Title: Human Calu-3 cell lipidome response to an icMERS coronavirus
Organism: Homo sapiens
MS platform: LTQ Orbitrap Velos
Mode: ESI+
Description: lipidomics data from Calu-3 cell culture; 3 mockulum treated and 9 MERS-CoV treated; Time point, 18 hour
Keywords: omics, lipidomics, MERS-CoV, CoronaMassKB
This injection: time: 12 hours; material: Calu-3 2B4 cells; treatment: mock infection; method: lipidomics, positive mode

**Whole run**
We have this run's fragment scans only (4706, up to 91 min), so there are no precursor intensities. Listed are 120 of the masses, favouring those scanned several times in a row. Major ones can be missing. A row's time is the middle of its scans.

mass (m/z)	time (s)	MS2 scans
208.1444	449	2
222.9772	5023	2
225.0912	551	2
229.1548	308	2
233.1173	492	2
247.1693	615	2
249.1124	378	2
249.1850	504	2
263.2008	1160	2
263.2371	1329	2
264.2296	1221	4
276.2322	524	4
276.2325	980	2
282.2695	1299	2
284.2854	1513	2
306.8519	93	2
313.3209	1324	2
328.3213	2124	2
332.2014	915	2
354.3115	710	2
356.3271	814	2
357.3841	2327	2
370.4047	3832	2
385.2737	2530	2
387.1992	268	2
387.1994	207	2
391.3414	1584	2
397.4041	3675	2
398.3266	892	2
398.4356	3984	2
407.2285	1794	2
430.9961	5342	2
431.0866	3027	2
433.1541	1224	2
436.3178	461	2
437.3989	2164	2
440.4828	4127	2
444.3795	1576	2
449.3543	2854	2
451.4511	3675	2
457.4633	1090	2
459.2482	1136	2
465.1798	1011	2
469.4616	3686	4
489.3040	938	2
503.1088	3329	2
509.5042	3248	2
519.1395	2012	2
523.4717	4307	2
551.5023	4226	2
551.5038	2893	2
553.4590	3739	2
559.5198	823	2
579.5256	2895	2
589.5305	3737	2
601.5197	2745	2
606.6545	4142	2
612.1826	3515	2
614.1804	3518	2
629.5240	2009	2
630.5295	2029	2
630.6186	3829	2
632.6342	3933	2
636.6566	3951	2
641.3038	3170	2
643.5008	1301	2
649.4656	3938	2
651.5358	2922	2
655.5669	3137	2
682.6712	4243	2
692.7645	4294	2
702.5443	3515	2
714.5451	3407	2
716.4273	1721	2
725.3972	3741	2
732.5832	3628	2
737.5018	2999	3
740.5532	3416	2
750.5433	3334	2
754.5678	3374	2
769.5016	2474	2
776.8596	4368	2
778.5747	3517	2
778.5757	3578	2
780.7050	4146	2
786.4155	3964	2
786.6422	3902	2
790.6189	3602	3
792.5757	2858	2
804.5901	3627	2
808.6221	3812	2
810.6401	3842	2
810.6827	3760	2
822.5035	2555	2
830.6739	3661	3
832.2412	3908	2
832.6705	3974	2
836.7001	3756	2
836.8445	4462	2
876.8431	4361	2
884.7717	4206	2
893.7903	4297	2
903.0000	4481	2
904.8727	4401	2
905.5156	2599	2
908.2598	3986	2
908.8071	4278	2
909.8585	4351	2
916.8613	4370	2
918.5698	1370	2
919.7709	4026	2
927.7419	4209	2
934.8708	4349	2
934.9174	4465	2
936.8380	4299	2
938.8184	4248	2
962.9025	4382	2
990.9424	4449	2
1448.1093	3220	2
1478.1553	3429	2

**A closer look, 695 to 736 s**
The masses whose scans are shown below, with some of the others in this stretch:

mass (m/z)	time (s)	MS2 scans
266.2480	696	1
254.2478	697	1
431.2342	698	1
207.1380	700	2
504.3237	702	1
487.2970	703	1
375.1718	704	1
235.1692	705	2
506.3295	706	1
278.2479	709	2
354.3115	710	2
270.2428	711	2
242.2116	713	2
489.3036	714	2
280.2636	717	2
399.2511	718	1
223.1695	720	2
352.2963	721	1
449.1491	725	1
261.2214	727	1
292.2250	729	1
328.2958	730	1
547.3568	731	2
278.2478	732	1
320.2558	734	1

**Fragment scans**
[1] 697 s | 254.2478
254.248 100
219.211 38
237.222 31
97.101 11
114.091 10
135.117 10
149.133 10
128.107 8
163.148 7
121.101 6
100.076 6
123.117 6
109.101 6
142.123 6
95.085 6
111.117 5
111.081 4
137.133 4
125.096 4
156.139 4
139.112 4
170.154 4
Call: C16H32NO+; most likely C16H31NO as [M+H]+. No structure assigned. Estimated probability 0.91.
Assigned peaks:
  254.248 = precursor
  237.222 = C16H29O+ (loss of NH3)
  219.211 = C16H27+ (loss of H2O + NH3)
  170.154 = C10H20NO+ (loss of C6H12)
  156.139 = C9H18NO+ (loss of C7H14)
  142.123 = C8H16NO+
  139.112 = C9H15O+
  137.133 = C10H17+
  135.117 = C10H15+
  128.107 = C7H14NO+
  125.096 = C8H13O+
  123.117 = C9H15+
  121.101 = C9H13+
  114.091 = C6H12NO+
  111.117 = C8H15+
  111.081 = C7H11O+
  109.101 = C8H13+
  100.076 = C5H10NO+
  97.101 = C7H13+
  95.085 = C7H11+

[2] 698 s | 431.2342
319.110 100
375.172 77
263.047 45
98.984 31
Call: Ranked ion formulas (unconfirmed): C25H36O4P+, score 0.36. Mass differences fit C4H8 to 375.172.

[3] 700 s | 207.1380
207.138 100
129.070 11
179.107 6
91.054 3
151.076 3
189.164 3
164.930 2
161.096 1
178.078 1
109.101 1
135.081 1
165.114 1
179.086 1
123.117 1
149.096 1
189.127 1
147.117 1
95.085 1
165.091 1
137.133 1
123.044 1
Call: Composition C13H19O2+; not identified further. Estimated probability 0.99.
Assigned peaks:
  207.138 = precursor
  189.127 = C13H17O+ (loss of H2O)
  179.107 = C11H15O2+ (loss of C2H4)
  165.091 = C10H13O2+ (loss of C3H6)
  161.096 = C11H13O+ (loss of C2H6O)
  151.076 = C9H11O2+ (loss of C4H8)
  149.096 = C10H13O+ (loss of C3H6O)
  147.117 = C11H15+ (loss of C2H4O2)
  137.133 = C10H17+ (loss of C3H2O2)
  135.081 = C9H11O+ (loss of C4H8O)
  129.070 = C10H9+
  123.117 = C9H15+ (loss of C4H4O2)
  123.044 = C7H7O2+ (loss of C6H12)
  109.101 = C8H13+ (loss of C5H6O2)
  95.085 = C7H11+
  91.054 = C7H7+

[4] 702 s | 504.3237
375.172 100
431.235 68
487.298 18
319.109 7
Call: Best ion formula, uncertain: C29H47NO4P+. Estimated probability 0.59.
Structure candidates for C29H43O4P [M+NH4]+, most likely first:
  47% CC(C)(C)c1cc2c(c(C(C)(C)C)c1)OP(=O)(O)Oc1c(cc(C(C)(C)C)cc1C(C)(C)C)C2
  53% not listed
Assigned peaks:
  487.298 = C29H44O4P+ (loss of NH3)
  431.235 = C25H36O4P+ (loss of C4H11N)
  375.172 = C21H28O4P+
  319.109 = C17H20O4P+

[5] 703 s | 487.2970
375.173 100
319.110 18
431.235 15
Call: Tentatively CC(C)(C)c1cc2c(c(C(C)(C)C)c1)OP(=O)(O)Oc1c(cc(C(C)(C)C)cc1C(C)(C)C)C2 (C29H43O4P, [M+H]+). Estimated probability 0.53. Class: Organic phosphoric acids and derivatives.
Structure candidates for C29H43O4P [M+H]+, most likely first:
  53% CC(C)(C)c1cc2c(c(C(C)(C)C)c1)OP(=O)(O)Oc1c(cc(C(C)(C)C)cc1C(C)(C)C)C2
  4% CC(C)(C)c1ccc2c(C(C)(C)C)c1Cc1c(C(C)(C)C)ccc(c1C(C)(C)C)OP(=O)(O)O2
  4% COP1(=O)Oc2c(cc(C(C)(C)C)cc2C(C)(C)C)-c2cc(C(C)(C)C)cc(C(C)(C)C)c2O1
  4% CC(C)(C)c1cc2c(c(C(C)(C)C)c1)Cc1c(cc(C(C)(C)C)cc1C(C)(C)C)OP(=O)(O)O2
  35% not listed
Assigned peaks:
  431.235 = C25H36O4P+ (loss of C4H8)
  375.173 = C21H28O4P+
  319.110 = C17H20O4P+

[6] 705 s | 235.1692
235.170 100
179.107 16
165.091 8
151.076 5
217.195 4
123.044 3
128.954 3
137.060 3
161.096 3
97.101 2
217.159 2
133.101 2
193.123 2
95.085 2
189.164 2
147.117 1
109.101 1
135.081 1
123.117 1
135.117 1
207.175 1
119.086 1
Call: C15H23O2+; most likely C15H22O2 as [M+H]+. No structure assigned. Estimated probability 0.94.
Assigned peaks:
  235.170 = precursor
  217.159 = C15H21O+ (loss of H2O)
  207.175 = C14H23O+ (loss of CO)
  193.123 = C12H17O2+ (loss of C3H6)
  189.164 = C14H21+ (loss of CH2O2)
  179.107 = C11H15O2+ (loss of C4H8)
  165.091 = C10H13O2+ (loss of C5H10)
  161.096 = C11H13O+ (loss of C4H10O)
  151.076 = C9H11O2+ (loss of C6H12)
  147.117 = C11H15+ (loss of C4H8O2)
  137.060 = C8H9O2+ (loss of C7H14)
  135.117 = C10H15+
  135.081 = C9H11O+
  133.101 = C10H13+
  123.117 = C9H15+
  123.044 = C7H7O2+
  119.086 = C9H11+
  109.101 = C8H13+
  97.101 = C7H13+
  95.085 = C7H11+

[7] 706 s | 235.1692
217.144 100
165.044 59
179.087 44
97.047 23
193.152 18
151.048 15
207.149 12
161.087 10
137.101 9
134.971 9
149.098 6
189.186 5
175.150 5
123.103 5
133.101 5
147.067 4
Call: Composition C15H23O2+; not identified further. This scan alone may not settle the call. Some main peaks are unassigned, so the spectrum may be mixed.

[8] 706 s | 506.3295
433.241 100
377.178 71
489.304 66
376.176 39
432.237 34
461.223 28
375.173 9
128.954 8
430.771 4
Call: Ranked ion formulas (unconfirmed): C29H48NO4S+, score 0.26. Mass differences fit NH3 to 489.304.

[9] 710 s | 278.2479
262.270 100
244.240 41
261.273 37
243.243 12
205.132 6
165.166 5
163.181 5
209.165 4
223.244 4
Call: Composition C18H32NO+; not identified further. This scan alone may not settle the call. Some main peaks are unassigned, so the spectrum may be mixed.

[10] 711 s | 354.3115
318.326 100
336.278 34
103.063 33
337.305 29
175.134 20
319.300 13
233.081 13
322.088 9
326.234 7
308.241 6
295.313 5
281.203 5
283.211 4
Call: Likely siloxane background ion. This scan alone may not settle the call. Estimated probability 0.93.

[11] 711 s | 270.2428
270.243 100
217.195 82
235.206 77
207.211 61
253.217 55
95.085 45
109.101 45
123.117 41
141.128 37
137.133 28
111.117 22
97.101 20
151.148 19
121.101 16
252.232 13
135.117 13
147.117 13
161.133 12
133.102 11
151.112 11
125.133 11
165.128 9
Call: Composition C16H32NO2+; not identified further. Estimated probability 0.99.
Assigned peaks:
  270.243 = precursor
  253.217 = C16H29O2+ (loss of NH3)
  252.232 = C16H30NO+ (loss of H2O)
  235.206 = C16H27O+ (loss of H2O + NH3)
  217.195 = C16H25+ (loss of 2 H2O + NH3)
  207.211 = C15H27+ (loss of CH5NO2)
  151.148 = C11H19+
  147.117 = C11H15+
  141.128 = C9H17O+
  137.133 = C10H17+
  135.117 = C10H15+
  133.102 = C10H13+
  125.133 = C9H17+
  123.117 = C9H15+
  121.101 = C9H13+
  111.117 = C8H15+
  109.101 = C8H13+
  97.101 = C7H13+
  95.085 = C7H11+

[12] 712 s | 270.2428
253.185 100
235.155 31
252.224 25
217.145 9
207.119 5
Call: Best ion formula, uncertain: C16H32NO2+. This scan alone may not settle the call. Some main peaks are unassigned, so the spectrum may be mixed.

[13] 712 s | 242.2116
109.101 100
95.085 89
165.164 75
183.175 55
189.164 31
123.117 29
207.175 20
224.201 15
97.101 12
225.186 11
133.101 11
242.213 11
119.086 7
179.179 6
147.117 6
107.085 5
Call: Composition C14H28NO2+; not identified further. Estimated probability 1.00.
Assigned peaks:
  242.213 = precursor
  225.186 = C14H25O2+ (loss of NH3)
  224.201 = C14H26NO+ (loss of H2O)
  207.175 = C14H23O+ (loss of H2O + NH3)
  189.164 = C14H21+ (loss of 2 H2O + NH3)
  183.175 = C12H23O+ (loss of C2H5NO)
  179.179 = C13H23+ (loss of CH5NO2)
  165.164 = C12H21+ (loss of C2H7NO2)
  147.117 = C11H15+
  133.101 = C10H13+
  123.117 = C9H15+
  119.086 = C9H11+
  109.101 = C8H13+
  107.085 = C8H11+
  97.101 = C7H13+
  95.085 = C7H11+

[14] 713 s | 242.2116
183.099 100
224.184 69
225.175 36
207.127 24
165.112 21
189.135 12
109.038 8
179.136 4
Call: Composition C14H28NO2+; not identified further. This scan alone may not settle the call. Some main peaks are unassigned, so the spectrum may be mixed.

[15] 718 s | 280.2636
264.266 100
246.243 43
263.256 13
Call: Best ion formula, uncertain: C18H34NO+. Some main peaks are unassigned, so the spectrum may be mixed.

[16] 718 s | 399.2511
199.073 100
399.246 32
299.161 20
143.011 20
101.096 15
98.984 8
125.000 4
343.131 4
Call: [M+H]+ of C18H39O7P. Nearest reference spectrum Tri(butoxyethyl)phosphate, CCCCOCCOP(=O)(OCCOCCCC)OCCOCCCC; the fit is partial, so an isomer is as likely.
Assigned peaks:
  299.161 = C12H28O6P+
  199.073 = C6H16O5P+
  143.011 = C2H8O5P+
  125.000 = C2H6O4P+
  101.096 = C6H13O+
  98.984 = H4O4P+

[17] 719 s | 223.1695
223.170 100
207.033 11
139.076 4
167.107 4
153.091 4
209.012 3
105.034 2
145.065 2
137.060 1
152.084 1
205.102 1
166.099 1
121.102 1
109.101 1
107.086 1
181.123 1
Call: Likely siloxane background ion. Estimated probability 0.95.

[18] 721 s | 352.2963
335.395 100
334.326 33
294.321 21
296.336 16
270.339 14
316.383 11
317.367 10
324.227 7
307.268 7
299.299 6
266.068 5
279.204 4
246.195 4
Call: Best ion formula, uncertain: C20H38N3O2+. This scan alone may not settle the call. Some main peaks are unassigned, so the spectrum may be mixed.

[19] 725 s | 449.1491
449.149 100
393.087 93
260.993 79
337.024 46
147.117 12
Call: Ranked ion formulas (unconfirmed): C20H25N4O6S+, score 0.74. Top candidate: [M+H]+ of C20H24N4O6S. Assuming C20H25N4O6S+: fragment formulas: 393.087 C16H17N4O6S+, 337.024 C12H9N4O6S+, 260.993 C6H5N4O6S+, 147.117 C11H15+. Mass differences fit C4H8 to 393.087.

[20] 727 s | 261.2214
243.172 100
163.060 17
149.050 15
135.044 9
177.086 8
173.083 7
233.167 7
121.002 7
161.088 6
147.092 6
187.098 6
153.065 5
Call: Composition C18H29O+; not identified further. This scan alone may not settle the call. Some main peaks are unassigned, so the spectrum may be mixed.

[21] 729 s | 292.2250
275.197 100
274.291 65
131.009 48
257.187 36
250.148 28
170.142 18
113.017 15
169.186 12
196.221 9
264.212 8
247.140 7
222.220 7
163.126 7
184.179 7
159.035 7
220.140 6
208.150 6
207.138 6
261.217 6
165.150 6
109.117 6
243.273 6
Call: Composition C16H31NNaO2+; not identified further. This ion alone may not settle the call.

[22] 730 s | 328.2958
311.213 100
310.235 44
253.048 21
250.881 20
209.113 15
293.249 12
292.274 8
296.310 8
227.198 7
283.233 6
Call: Best ion formula, uncertain: C18H38N3O2+. This scan alone may not settle the call. Some main peaks are unassigned, so the spectrum may be mixed.

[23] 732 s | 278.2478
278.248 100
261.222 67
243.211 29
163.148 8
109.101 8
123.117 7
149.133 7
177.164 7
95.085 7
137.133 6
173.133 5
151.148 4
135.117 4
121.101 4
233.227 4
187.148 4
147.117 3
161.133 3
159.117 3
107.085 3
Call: Composition C18H32NO+; not identified further. Estimated probability 0.98.
Assigned peaks:
  278.248 = precursor
  261.222 = C18H29O+ (loss of NH3)
  243.211 = C18H27+ (loss of H2O + NH3)
  233.227 = C17H29+ (loss of CH3NO)
  177.164 = C13H21+
  163.148 = C12H19+
  161.133 = C12H17+
  151.148 = C11H19+
  149.133 = C11H17+
  147.117 = C11H15+
  137.133 = C10H17+
  135.117 = C10H15+
  123.117 = C9H15+
  121.101 = C9H13+
  109.101 = C8H13+
  107.085 = C8H11+
  95.085 = C7H11+

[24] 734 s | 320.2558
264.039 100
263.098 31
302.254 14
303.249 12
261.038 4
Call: Composition C18H35NNaO2+; not identified further. This ion alone may not settle the call.

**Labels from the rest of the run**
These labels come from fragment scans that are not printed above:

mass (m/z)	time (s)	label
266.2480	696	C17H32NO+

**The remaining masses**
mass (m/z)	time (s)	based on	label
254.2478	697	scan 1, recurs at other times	probably C16H31NO [M+H]+ (perhaps background, or a peak's tail)
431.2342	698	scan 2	unlabelled
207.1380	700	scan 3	C13H19O2+
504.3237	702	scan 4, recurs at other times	tentatively C29H47NO4P+ (perhaps background, or a peak's tail)
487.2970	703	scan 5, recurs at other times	tentatively CC(C)(C)c1cc2c(c(C(C)(C)C)c1)OP(=O)(O)Oc1c(cc(C(C)(C)C)cc1C(C)(C)C)C2, C29H43O4P [M+H]+, usually a lab contaminant (perhaps background, or a peak's tail)
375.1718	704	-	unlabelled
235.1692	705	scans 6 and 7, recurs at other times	probably C15H22O2 [M+H]+ (perhaps background, or a peak's tail)
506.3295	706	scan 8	unlabelled
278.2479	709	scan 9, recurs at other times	probably C18H32NO+ (the spectrum may be mixed) (perhaps background, or a peak's tail)
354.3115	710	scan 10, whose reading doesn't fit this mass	unlabelled
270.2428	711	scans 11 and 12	C16H32NO2+
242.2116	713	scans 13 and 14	C14H28NO2+
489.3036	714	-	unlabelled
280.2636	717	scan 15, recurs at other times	tentatively C18H34NO+ (the spectrum may be mixed) (perhaps background, or a peak's tail)
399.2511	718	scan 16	tentatively Tri(butoxyethyl)phosphate or an isomer, C18H39O7P [M+H]+, usually a lab contaminant
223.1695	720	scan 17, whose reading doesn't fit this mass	unlabelled
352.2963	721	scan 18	tentatively C20H38N3O2+ (the spectrum may be mixed)
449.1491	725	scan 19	unlabelled
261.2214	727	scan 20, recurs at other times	probably C18H29O+ (the spectrum may be mixed) (perhaps background, or a peak's tail)
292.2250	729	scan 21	probably C16H31NNaO2+
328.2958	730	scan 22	tentatively C18H38N3O2+ (the spectrum may be mixed)
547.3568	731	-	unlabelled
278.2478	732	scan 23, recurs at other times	C18H32NO+ (perhaps background, or a peak's tail)
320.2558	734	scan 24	probably C18H35NNaO2+